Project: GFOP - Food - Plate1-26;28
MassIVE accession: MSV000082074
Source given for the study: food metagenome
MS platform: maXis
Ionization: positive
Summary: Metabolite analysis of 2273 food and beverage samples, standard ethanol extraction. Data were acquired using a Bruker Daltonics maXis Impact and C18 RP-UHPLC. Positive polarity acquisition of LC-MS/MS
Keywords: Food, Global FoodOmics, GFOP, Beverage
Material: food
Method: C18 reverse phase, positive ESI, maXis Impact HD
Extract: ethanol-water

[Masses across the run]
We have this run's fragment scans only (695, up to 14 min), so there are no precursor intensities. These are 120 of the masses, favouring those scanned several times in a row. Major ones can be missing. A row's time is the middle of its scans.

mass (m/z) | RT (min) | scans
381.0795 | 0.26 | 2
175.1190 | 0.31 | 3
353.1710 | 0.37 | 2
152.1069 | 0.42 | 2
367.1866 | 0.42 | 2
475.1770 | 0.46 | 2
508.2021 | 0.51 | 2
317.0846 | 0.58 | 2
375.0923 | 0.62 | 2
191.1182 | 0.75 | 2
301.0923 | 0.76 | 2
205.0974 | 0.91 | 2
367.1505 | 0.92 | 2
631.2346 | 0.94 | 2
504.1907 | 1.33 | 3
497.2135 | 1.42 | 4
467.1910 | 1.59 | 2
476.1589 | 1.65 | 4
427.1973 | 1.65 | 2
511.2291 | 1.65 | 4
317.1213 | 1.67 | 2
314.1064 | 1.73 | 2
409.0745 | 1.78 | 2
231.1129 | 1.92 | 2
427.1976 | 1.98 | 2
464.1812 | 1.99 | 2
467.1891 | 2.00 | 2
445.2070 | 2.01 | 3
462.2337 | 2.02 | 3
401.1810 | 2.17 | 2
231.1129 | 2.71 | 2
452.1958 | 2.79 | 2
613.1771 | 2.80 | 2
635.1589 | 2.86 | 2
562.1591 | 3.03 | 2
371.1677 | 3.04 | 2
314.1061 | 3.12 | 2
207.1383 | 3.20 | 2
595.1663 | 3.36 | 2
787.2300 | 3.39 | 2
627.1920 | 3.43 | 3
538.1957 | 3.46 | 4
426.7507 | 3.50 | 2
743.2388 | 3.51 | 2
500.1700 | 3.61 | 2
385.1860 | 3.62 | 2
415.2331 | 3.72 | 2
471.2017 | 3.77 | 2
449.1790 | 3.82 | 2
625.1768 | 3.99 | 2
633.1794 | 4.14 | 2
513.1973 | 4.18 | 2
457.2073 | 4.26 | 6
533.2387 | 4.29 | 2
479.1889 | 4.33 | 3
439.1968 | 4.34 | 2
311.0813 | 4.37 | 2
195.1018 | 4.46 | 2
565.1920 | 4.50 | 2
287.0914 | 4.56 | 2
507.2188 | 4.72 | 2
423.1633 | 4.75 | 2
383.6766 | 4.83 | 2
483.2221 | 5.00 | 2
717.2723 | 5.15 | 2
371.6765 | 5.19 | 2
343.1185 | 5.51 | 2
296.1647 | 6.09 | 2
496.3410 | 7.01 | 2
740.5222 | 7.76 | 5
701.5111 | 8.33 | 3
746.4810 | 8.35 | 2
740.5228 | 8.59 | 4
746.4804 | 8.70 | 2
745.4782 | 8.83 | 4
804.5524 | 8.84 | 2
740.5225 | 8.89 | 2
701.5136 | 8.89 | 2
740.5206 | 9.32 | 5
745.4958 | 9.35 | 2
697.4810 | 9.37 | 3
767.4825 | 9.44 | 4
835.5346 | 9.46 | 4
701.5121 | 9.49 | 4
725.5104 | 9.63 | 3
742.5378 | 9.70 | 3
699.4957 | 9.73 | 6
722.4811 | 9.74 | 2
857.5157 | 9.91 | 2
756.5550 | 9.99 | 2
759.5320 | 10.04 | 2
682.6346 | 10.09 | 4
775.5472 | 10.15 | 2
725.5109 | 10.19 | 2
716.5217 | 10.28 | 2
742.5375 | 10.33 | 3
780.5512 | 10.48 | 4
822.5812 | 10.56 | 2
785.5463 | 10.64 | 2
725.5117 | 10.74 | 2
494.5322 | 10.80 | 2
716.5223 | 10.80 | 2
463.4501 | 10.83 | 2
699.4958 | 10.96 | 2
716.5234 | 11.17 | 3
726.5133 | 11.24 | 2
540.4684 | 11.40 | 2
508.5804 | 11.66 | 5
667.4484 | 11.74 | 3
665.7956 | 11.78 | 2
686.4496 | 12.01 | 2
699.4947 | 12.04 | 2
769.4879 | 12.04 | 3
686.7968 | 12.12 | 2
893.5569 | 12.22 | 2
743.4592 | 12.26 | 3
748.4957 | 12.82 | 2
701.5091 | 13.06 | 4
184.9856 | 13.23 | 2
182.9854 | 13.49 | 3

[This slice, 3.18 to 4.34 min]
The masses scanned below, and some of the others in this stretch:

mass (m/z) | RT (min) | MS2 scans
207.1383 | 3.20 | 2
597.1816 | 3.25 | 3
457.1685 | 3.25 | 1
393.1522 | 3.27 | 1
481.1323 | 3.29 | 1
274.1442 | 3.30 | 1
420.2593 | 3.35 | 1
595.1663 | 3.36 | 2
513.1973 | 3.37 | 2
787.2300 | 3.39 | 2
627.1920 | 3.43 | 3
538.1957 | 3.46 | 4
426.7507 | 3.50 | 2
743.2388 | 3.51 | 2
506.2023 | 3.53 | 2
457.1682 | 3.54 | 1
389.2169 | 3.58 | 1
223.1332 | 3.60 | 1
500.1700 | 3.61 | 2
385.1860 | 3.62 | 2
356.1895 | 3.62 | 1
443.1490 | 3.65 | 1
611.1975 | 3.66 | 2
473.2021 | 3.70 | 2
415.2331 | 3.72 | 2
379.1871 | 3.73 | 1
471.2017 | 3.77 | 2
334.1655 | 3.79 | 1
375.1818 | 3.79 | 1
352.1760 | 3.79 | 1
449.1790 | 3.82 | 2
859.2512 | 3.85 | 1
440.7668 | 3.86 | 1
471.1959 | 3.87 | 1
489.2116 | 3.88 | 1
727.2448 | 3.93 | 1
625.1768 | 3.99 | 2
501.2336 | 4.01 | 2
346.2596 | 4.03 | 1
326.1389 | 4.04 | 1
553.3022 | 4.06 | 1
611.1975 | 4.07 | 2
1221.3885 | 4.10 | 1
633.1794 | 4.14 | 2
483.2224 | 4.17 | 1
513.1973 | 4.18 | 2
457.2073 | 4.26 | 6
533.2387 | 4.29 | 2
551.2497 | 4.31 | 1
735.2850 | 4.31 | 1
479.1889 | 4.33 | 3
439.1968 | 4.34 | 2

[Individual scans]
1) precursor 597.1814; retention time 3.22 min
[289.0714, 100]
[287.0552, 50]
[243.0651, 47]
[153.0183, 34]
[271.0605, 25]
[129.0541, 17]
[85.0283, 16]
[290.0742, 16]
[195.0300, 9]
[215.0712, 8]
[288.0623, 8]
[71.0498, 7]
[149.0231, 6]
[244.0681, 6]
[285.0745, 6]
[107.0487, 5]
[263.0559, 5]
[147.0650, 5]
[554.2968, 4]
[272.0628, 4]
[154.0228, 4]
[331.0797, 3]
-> Fragment formulas: 289.0714 C15H13O6+, 287.0552 C15H11O6+, 243.0651 C14H11O4+, 153.0183 C7H5O4+. Ion C27H33O15+, likely [M+H]+ of C27H32O15; structure open.

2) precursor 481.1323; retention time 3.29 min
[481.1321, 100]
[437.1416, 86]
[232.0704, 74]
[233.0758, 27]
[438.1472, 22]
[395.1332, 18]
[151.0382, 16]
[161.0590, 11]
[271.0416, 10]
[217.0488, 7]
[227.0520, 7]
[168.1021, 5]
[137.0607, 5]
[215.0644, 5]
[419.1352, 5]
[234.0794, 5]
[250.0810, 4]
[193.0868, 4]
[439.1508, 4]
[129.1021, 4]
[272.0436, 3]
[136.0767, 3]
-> Assigned product ions: 437.1416 C19H26NaO10+, 395.1332 C19H23O9+. Ion C20H26NaO12+, likely [M+Na]+ of C20H26O12; structure open.
Chance of each structure for C20H26O12 [M+Na]+: COc1cc(C=CCO)cc(OC)c1OC1OC(COC(=O)CC(=O)O)C(O)C(O)C1O (in silico) 20%; something else 80%

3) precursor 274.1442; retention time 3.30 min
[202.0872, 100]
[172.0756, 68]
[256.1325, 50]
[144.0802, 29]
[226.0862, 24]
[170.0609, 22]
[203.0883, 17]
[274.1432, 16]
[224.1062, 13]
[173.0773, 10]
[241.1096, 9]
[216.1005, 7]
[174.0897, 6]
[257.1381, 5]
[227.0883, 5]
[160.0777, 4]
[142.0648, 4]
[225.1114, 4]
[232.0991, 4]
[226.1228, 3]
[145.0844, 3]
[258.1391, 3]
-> Tentative composition C16H20NO3+. The call may need more than this one scan.

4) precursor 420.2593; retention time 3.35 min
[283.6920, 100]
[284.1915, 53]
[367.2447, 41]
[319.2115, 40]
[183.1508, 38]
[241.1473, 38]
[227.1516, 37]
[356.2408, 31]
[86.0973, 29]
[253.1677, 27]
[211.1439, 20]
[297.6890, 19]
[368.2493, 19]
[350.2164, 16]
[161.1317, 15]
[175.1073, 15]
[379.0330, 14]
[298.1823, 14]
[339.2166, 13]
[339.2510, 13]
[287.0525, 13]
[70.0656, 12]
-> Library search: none. Formula: undetermined. Low-mass fragments fit 70.0656 C4H8N+.

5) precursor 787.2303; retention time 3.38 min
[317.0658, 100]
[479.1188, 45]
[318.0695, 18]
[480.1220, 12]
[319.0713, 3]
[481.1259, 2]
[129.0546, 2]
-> Assigned product ions: 479.1188 C22H23O12+, 317.0658 C16H13O7+. Ion formula C34H43O21+; adduct and structure open. Class: Flavonoids.
Chance of each structure: COc1cc(-c2oc3cc(OC4OC(COC5OC(C)C(O)C(O)C5O)C(O)C(O)C4O)cc(O)c3c(=O)c2OC2OC(CO)C(O)C(O)C2O)ccc1O as [M+H]+ 12%; COc1cc(-c2oc3cc(OC4OC(CO)C(O)C(O)C4O)cc(O)c3c(=O)c2OC2OC(COC3OC(C)C(O)C(O)C3O)C(O)C(O)C2O)ccc1O as [M+H]+ 8%; COc1ccc(-c2oc3cc(OC4OC(CO)C(O)C(O)C4O)cc(O)c3c(=O)c2OC2OC(COC3OC(C)C(O)C(O)C3O)C(O)C(O)C2O)cc1O as [M+H]+ 7%; COc1cc(-c2[o+]c3cc(O)cc(OC4OC(CO)C(O)C(O)C4O)c3cc2OC2OC(COC3OC(C)C(O)C(O)C3O)C(O)C(O)C2O)cc(O)c1O as [M]+ 7%; something else 66%

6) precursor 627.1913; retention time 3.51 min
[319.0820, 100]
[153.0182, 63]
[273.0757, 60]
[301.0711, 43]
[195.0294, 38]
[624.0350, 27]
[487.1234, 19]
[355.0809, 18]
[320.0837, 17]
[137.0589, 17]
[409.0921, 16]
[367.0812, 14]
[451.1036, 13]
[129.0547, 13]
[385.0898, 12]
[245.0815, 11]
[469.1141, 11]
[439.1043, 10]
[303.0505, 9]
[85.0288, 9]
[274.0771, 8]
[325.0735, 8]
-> Fragments: 355.0809 C19H15O7+, 319.0820 C16H15O7+, 301.0711 C16H13O6+, 273.0757 C15H13O5+, 195.0294 C9H7O5+, 153.0182 C7H5O4+. Ion C28H35O16+, likely [M+H]+ of C28H34O16; structure open. Class: Flavonoids.
Chance of each structure for C28H34O16 [M+H]+: COc1ccc(C2Oc3cc(OC4OC(CO)C(O)C(O)C4OC4OC(C)C(O)C(O)C4O)cc(O)c3C(=O)C2O)cc1O 7%; COc1cc(C2Oc3cc(O)cc(O)c3C(=O)C2OC2OC(COC3OC(C)C(O)C(O)C3O)C(O)C(O)C2O)ccc1O 4%; something else 89%

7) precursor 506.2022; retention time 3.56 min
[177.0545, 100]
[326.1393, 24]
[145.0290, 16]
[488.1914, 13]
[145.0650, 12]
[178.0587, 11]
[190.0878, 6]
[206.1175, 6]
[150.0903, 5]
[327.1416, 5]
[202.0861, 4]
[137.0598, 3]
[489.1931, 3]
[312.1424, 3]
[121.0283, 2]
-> Fragment formulas: 326.1393 C19H20NO4+, 177.0545 C10H9O3+. Ion C25H32NO10+, likely [M+H]+ of C25H31NO10; structure open.

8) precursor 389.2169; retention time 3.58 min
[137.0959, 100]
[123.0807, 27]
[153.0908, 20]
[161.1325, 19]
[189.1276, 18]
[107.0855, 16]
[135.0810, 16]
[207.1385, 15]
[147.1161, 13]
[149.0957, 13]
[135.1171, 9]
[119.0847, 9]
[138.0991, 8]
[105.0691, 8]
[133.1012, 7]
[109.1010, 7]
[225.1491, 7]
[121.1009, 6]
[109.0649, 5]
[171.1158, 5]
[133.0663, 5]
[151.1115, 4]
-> Assigned ions: 137.0959 C9H13O+, 123.0807 C8H11O+. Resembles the [M+H]+ spectrum of 2-Cyclohexen-1-one, 4-[(1E)-3-(beta-D-glucopyranosyloxy)-4-hydroxy-1-buten-1-yl]-3,5,5-trimethyl-, (4R)- (CC1=C(C=CC(CO)OC2OC(CO)C(O)C(O)C2O)C(C)(C)CC(=O)C1, m/z 387.2013); the precursor differs by +H2. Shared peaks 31, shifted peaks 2. That gives C19H32O8 ([M+H]+). The formula is firmer than the structure.

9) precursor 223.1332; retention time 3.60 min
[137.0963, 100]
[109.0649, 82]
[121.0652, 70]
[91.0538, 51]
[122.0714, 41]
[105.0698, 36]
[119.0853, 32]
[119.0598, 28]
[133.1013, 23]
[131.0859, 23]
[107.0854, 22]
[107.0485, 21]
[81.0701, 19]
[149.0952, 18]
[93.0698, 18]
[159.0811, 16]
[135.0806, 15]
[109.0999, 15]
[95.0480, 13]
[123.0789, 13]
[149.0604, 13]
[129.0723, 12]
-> Fragment formulas: 137.0963 C9H13O+, 121.0652 C8H9O+, 109.0649 C7H9O+. Ion formula C13H19O3+; adduct and structure open.

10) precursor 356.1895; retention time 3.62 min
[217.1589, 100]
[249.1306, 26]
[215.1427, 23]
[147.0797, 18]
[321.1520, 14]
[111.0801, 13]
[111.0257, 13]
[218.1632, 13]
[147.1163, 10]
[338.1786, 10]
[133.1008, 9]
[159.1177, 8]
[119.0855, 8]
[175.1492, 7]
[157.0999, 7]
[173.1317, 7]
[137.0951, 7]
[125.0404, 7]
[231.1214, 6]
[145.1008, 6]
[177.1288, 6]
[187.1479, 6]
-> Assigned ions: 321.1520 C18H25O3S+, 249.1306 C15H21OS+, 217.1589 C15H21O+, 215.1427 C15H19O+, 147.0797 C10H11O+, 111.0801 C7H11O+. Ion formula C18H30NO4S+; adduct and structure open.

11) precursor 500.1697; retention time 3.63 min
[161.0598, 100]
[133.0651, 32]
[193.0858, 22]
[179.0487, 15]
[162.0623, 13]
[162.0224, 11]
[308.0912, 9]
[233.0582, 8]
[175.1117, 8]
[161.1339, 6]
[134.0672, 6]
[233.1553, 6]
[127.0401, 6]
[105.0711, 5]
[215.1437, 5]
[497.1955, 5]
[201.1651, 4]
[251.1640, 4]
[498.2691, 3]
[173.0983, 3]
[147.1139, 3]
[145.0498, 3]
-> Peaks explained: 161.0598 C10H9O2+, 133.0651 C9H9O+. Ion C21H30N3O9S+, likely [M+H]+ of C21H29N3O9S; structure open.
Chance of each structure for C21H29N3O9S [M+H]+: S-sinapylglutathione, COc1cc(C=CCSCC(NC(=O)CCC(N)C(=O)O)C(=O)NCC(=O)O)cc(OC)c1O 43%; sinapyl-glutathione, COc1cc(C=CCNC(CCC(=O)NC(CS)C(=O)NCC(=O)O)C(=O)O)cc(OC)c1O 6%; something else 51%

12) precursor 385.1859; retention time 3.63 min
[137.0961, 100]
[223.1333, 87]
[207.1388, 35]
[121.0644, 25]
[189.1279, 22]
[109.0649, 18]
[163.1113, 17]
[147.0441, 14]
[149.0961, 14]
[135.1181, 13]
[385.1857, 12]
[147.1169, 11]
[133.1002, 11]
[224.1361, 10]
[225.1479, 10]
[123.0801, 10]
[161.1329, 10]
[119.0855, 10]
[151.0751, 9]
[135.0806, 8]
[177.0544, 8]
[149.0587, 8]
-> Fragments: 223.1333 C13H19O3+, 207.1388 C13H19O2+, 137.0961 C9H13O+. Ion C19H29O8+, likely [M+H]+ of C19H28O8; structure open.

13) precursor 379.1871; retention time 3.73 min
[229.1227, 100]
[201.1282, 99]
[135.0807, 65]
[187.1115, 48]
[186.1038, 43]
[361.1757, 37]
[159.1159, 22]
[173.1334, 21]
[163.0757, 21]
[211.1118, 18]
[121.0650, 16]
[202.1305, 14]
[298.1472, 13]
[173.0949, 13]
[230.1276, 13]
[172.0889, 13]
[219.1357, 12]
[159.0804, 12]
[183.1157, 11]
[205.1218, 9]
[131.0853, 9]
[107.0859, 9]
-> Assigned ions: 361.1757 C19H25N2O5+, 229.1227 C15H17O2+, 201.1282 C14H17O+, 187.1115 C13H15O+, 159.1159 C12H15+, 135.0807 C9H11O+. Ion C19H27N2O6+, likely [M+H]+ of C19H26N2O6; structure open.
Chance of each structure for C19H26N2O6 [M+H]+: CC(C=CC1(O)C(C)=CC(=O)CC1(C)C)=CC(=O)NC(CC(N)=O)C(=O)O 41%; something else 59%

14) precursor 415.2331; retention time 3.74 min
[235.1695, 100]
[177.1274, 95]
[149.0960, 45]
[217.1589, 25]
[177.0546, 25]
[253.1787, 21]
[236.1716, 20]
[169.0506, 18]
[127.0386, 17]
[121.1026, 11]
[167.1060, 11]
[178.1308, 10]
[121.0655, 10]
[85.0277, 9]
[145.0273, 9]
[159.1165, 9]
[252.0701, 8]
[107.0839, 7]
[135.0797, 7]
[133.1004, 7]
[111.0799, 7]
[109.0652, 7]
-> Assigned ions: 235.1695 C15H23O2+, 217.1589 C15H21O+, 177.1274 C12H17O+, 149.0960 C10H13O+. Ion C21H35O8+, likely [M+H]+ of C21H34O8; structure open. Class: Prenol lipids.

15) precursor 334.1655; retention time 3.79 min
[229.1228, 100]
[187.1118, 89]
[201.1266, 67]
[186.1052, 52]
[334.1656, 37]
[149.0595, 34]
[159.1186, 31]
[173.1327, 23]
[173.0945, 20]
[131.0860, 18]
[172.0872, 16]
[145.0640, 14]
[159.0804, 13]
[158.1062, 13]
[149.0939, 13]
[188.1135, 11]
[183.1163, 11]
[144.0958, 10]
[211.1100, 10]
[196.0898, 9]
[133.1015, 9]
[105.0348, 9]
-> Assigned product ions: 229.1228 C15H17O2+, 187.1118 C13H15O+. Ion formula C18H24NO5+; adduct and structure open.

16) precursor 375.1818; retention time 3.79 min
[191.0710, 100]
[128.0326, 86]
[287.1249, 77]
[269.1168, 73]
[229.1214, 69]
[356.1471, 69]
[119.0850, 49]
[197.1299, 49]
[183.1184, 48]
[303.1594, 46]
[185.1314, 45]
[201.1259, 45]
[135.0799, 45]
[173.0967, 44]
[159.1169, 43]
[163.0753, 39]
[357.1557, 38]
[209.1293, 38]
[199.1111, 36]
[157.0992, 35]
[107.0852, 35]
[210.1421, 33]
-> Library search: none. Formula: undetermined. Low-mass fragments fit 159.1169 C12H15+, 135.0799 C9H11O+, 119.0850 C9H11+, 107.0852 C8H11+.

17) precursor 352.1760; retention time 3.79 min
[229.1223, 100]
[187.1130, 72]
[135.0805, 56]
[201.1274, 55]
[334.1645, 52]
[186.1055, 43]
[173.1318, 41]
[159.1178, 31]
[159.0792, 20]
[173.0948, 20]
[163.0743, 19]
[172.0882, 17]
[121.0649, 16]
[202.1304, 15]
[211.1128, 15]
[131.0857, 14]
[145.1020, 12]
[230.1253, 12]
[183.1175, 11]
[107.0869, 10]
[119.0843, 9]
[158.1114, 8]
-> Assigned product ions: 229.1223 C15H17O2+, 135.0805 C9H11O+. Ion C18H26NO6+, likely [M+H]+ of C18H25NO6; structure open.
Chance of each structure for C18H25NO6 [M+H]+: CC(C=CC1(O)C(C)=CC(=O)CC1(C)C)=CC(=O)NC(CO)C(=O)O 40%; something else 60%

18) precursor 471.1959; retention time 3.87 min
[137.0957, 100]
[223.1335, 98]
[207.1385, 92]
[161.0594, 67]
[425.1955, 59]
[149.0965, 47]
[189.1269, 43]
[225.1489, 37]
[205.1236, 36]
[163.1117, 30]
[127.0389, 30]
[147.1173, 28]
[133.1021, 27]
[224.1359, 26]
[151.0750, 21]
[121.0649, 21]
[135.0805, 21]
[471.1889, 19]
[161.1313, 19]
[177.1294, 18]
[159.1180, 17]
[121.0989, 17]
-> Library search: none. Formula: undetermined. Low-mass fragments fit 163.1117 C11H15O+, 149.0965 C10H13O+, 147.1173 C11H15+, 137.0957 C9H13O+, 127.0389 C6H7O3+.

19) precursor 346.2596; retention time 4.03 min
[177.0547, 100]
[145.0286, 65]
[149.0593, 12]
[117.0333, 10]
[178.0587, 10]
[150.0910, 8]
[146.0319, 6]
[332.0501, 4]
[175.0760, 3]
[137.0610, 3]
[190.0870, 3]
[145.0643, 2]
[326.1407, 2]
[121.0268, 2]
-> Tentative composition C18H36NO5+. A better scan would help confirm this.

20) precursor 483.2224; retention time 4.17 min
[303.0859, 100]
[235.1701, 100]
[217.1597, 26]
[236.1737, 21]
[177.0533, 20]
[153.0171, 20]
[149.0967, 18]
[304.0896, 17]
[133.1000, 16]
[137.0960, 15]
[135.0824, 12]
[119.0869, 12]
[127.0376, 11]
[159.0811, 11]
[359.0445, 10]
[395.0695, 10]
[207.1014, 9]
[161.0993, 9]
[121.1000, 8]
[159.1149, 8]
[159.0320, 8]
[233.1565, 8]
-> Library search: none. Formula: undetermined. Low-mass fragments fit 137.0960 C9H13O+.

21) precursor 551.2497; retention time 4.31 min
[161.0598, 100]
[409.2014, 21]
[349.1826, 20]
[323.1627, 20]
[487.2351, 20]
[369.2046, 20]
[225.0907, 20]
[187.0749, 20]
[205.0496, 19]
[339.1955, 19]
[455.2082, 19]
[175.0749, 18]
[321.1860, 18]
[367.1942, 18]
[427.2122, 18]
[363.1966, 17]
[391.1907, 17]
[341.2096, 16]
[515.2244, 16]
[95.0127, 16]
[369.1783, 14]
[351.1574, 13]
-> Assigned ions: 409.2014 C25H29O5+, 225.0907 C15H13O2+, 187.0749 C12H11O2+, 161.0598 C10H9O2+. Tentative composition C28H39O11+.

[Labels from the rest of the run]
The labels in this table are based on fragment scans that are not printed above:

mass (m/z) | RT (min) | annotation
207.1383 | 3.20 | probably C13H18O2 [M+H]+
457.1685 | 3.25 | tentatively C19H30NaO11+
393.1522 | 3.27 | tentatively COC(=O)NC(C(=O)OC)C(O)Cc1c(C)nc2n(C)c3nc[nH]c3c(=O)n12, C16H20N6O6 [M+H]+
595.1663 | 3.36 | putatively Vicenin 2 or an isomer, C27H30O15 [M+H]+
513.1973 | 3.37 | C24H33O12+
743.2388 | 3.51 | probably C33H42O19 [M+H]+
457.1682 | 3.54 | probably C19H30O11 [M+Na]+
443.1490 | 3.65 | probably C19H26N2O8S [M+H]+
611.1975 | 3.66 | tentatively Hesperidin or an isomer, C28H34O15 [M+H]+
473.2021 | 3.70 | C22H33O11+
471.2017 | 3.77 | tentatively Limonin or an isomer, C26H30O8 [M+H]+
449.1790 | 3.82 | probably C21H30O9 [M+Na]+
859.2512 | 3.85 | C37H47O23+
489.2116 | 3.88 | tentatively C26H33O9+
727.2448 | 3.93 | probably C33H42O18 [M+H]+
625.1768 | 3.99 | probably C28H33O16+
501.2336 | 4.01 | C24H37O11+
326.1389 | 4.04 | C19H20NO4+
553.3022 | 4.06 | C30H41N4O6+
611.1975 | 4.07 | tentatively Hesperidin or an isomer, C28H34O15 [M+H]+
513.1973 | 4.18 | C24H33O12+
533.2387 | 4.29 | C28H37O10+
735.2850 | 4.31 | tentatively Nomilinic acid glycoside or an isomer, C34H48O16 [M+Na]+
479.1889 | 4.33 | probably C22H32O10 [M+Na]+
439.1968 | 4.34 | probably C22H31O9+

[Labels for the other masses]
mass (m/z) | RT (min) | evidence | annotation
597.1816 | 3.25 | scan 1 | probably C27H32O15 [M+H]+
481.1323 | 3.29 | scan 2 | probably C20H26O12 [M+Na]+
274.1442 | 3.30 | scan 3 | tentatively C16H20NO3+
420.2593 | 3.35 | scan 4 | unlabelled
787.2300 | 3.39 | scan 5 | C34H43O21+
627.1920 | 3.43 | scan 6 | probably C28H34O16 [M+H]+
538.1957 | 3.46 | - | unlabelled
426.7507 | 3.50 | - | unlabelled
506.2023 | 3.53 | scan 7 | probably C25H31NO10 [M+H]+
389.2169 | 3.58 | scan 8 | probably C19H32O8 [M+H]+
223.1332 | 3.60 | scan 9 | C13H19O3+
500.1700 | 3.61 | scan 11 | probably C21H29N3O9S [M+H]+
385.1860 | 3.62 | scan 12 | probably C19H28O8 [M+H]+
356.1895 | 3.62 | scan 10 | C18H30NO4S+
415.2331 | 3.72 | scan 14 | probably C21H34O8 [M+H]+
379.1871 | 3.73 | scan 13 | probably C19H26N2O6 [M+H]+
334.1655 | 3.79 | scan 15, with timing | probably [M+H-H2O]+ of the molecule that gives 352.1760 (C18H25NO6)
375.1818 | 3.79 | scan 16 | unlabelled
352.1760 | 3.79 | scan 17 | probably C18H25NO6 [M+H]+
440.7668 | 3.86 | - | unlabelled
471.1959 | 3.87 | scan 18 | unlabelled
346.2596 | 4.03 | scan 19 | tentatively C18H36NO5+
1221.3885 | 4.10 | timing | probably [2M+H]+ of the molecule that gives 611.1975 (tentatively Hesperidin or an isomer)
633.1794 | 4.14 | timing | probably [M+Na]+ of the molecule that gives 611.1975 (tentatively Hesperidin or an isomer)
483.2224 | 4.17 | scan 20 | unlabelled
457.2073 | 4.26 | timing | probably [M+H]+ of the molecule that gives 479.1889 (C22H32O10)
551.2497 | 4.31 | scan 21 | tentatively C28H39O11+

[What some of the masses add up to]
- At 3.79 min, 2 masses probably come from one molecule, C18H25NO6: 352.1760 [M+H]+ and 334.1655 [M+H-H2O]+.
- At 4.07 min, 3 masses probably come from one molecule, tentatively Hesperidin or an isomer (C28H34O15): 611.1975 [M+H]+, 633.1794 [M+Na]+ and 1221.3885 [2M+H]+.
- At 4.33 min, 2 masses probably come from one molecule, C22H32O10: 479.1889 [M+Na]+ and 457.2073 [M+H]+.